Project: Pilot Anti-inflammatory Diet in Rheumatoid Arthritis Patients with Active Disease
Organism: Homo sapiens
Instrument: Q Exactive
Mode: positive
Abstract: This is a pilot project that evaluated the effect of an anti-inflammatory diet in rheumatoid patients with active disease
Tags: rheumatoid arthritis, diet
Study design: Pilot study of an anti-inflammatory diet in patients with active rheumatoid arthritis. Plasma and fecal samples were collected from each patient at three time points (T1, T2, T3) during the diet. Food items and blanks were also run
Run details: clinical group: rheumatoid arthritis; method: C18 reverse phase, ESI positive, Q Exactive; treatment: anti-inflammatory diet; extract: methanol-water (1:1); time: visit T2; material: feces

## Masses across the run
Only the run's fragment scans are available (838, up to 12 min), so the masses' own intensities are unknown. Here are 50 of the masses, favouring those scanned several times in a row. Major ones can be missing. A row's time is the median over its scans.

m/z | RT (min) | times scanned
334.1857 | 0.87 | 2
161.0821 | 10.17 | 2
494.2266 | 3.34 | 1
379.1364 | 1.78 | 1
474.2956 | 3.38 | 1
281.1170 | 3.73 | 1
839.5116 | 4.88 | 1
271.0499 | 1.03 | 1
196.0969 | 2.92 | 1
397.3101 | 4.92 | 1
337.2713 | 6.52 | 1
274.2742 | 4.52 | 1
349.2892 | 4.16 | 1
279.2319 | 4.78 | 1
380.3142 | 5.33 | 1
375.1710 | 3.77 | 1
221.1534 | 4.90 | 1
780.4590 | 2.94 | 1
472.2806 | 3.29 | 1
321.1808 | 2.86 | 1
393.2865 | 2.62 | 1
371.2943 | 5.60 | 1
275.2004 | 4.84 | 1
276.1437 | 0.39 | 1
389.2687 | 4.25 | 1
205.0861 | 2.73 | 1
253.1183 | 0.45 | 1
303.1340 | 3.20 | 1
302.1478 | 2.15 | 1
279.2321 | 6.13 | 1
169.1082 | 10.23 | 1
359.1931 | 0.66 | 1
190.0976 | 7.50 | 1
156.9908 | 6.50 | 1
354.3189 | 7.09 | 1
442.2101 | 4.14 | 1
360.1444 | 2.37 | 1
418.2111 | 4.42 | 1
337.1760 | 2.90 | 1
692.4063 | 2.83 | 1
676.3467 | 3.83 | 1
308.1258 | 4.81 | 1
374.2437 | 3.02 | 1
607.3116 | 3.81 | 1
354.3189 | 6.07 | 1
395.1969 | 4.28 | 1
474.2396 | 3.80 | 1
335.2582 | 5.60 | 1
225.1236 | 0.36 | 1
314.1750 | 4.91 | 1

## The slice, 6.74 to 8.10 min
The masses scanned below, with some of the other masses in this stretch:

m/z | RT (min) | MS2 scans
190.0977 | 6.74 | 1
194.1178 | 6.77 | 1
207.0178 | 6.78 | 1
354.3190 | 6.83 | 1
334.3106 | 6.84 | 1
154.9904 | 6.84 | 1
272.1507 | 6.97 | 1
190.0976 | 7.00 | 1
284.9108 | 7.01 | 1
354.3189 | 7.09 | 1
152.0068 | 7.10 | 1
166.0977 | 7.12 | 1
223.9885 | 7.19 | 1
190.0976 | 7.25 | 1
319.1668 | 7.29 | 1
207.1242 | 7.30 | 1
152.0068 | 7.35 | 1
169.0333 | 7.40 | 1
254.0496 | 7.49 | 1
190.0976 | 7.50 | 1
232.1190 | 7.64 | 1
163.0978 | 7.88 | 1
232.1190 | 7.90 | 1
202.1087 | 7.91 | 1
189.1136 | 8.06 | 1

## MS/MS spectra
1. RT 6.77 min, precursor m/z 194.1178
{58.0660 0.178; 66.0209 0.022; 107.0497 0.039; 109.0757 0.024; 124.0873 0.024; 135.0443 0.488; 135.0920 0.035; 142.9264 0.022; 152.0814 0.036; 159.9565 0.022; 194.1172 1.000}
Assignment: [M]+ of C11H16NO2; best candidate, uncertain: (4-carboxyphenyl)methyl-trimethylazanium, C[N+](C)(C)Cc1ccc(C(=O)O)cc1. (p = 0.56).
Possible structures for C11H16NO2 [M]+ (probability):
- (4-carboxyphenyl)methyl-trimethylazanium, C[N+](C)(C)Cc1ccc(C(=O)O)cc1: 0.56
- (3-carboxyphenyl)methyl-trimethylazanium, C[N+](C)(C)Cc1cccc(C(=O)O)c1: 0.06
- not listed: 0.38
Peak assignments:
- 58.0660: C3H8N+
- 107.0497: C7H7O+ loss of C4H9NO
- 135.0443: C8H7O2+ loss of C3H9N
- 194.1172: C11H16NO2+ (precursor)

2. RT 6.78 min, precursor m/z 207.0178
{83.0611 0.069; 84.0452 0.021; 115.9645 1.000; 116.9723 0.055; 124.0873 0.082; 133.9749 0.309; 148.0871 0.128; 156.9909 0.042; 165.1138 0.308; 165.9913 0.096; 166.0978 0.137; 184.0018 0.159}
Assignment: Small ions: 83.0611 C4H7N2+. No formula scored well. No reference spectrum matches.

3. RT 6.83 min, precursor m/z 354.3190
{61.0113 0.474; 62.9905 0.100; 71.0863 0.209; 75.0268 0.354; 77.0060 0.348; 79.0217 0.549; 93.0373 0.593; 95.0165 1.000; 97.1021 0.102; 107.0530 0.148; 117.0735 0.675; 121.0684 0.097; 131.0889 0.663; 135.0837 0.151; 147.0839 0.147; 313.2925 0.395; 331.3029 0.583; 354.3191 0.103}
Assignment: No formula scored well. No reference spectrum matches.

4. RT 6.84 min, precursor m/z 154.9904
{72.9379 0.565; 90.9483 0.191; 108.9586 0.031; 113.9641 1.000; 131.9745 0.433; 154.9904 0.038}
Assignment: Reads as inorganic or metal-containing ion. (p = 0.80)

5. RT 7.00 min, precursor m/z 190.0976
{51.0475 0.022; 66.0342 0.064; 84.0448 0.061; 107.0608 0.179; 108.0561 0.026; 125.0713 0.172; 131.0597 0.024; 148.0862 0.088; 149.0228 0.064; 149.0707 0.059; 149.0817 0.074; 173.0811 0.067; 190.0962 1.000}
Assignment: Precursor loses C2H2O to 148.0862. Small ions: 108.0561 C5H6N3+, 107.0608 C6H7N2+, 84.0448 C4H6NO+, 66.0342 C4H4N+. No formula scored well. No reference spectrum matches.

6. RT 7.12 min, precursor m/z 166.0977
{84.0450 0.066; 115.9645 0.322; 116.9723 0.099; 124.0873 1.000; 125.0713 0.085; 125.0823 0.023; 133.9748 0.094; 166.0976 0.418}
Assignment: Likely formula C8H11N3O ([M+H]+, ion C8H12N3O+). A better scan would help confirm this. (p = 0.87).
Peak assignments:
- 84.0450: C4H6NO+ loss of C4H6N2
- 124.0873: C6H10N3+ loss of C2H2O
- 125.0713: C6H9N2O+ loss of C2H3N
- 166.0976: C8H12N3O+ (precursor)

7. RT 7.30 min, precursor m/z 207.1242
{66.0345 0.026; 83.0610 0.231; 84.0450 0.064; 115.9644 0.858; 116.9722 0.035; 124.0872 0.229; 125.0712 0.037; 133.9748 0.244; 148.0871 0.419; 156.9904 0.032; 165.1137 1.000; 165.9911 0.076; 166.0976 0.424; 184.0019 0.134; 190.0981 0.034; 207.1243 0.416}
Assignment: The ion is C10H15N4O+. (p = 0.95).
Peak assignments:
- 83.0610: C4H7N2+
- 84.0450: C4H6NO+
- 124.0872: C6H10N3+ loss of C4H5NO
- 148.0871: C8H10N3+ loss of C2H5NO
- 165.1137: C8H13N4+ loss of C2H2O
- 166.0976: C8H12N3O+ loss of C2H3N
- 207.1243: C10H15N4O+ (precursor)

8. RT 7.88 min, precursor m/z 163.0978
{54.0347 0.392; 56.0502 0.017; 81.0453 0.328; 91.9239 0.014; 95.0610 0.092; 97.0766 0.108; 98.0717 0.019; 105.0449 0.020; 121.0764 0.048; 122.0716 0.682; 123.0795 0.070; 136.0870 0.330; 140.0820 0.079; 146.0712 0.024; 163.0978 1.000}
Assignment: The ion is C8H11N4+. (p = 1.00).
Peak assignments:
- 54.0347: C3H4N+
- 81.0453: C4H5N2+ loss of C4H6N2
- 95.0610: C5H7N2+ loss of C3H4N2
- 97.0766: C5H9N2+ loss of C3H2N2
- 121.0764: C7H9N2+ loss of CH2N2
- 122.0716: C6H8N3+ loss of C2H3N
- 123.0795: C6H9N3+•
- 136.0870: C7H10N3+ loss of HCN
- 163.0978: C8H11N4+ (precursor)

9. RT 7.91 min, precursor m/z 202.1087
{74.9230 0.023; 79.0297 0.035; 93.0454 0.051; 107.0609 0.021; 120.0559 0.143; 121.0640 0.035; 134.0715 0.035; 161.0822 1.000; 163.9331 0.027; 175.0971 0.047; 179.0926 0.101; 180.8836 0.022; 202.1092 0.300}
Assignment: The ion is C10H12N5+. (p = 0.99).
Peak assignments:
- 93.0454: C5H5N2+
- 120.0559: C6H6N3+ loss of C4H6N2
- 161.0822: C8H9N4+ loss of C2H3N
- 202.1092: C10H12N5+ (precursor)

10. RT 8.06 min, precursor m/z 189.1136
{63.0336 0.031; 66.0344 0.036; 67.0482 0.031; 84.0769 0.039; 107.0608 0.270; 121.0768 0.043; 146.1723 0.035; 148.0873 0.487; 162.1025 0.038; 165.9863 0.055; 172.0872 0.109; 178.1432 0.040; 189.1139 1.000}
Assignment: The ion is C10H13N4+. (p = 0.99).
Peak assignments:
- 66.0344: C4H4N+
- 107.0608: C6H7N2+ loss of C4H6N2
- 121.0768: C7H9N2+ loss of C3H4N2
- 148.0873: C8H10N3+ loss of C2H3N
- 162.1025: C9H12N3+ loss of HCN
- 172.0872: C10H10N3+ loss of NH3
- 189.1139: C10H13N4+ (precursor)

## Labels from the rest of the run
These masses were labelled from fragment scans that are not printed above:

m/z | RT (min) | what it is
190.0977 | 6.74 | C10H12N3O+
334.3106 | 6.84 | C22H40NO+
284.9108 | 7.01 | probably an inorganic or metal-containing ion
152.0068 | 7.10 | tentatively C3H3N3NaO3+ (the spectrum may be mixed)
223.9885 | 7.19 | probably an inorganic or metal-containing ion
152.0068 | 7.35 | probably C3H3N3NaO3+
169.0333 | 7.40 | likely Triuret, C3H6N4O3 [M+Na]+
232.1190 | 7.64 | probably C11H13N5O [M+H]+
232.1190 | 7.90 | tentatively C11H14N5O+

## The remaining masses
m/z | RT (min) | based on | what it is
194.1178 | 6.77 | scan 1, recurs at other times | tentatively (4-carboxyphenyl)methyl-trimethylazanium, C11H16NO2 [M]+, usually a lab contaminant (perhaps background, or a peak's tail)
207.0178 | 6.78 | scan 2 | unassigned
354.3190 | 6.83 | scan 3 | unassigned
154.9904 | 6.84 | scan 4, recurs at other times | probably an inorganic or metal-containing ion (perhaps background, or a peak's tail)
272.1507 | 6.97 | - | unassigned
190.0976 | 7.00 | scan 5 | unassigned
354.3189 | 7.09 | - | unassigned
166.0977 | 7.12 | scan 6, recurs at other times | probably C8H11N3O [M+H]+ (perhaps background, or a peak's tail)
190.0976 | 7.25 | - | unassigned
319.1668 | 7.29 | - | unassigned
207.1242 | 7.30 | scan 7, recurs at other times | C10H15N4O+ (perhaps background, or a peak's tail)
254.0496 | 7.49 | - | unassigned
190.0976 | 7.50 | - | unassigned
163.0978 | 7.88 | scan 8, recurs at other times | C8H11N4+ (perhaps background, or a peak's tail)
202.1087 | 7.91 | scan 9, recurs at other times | C10H12N5+ (perhaps background, or a peak's tail)
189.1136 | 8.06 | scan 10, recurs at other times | C10H13N4+ (perhaps background, or a peak's tail)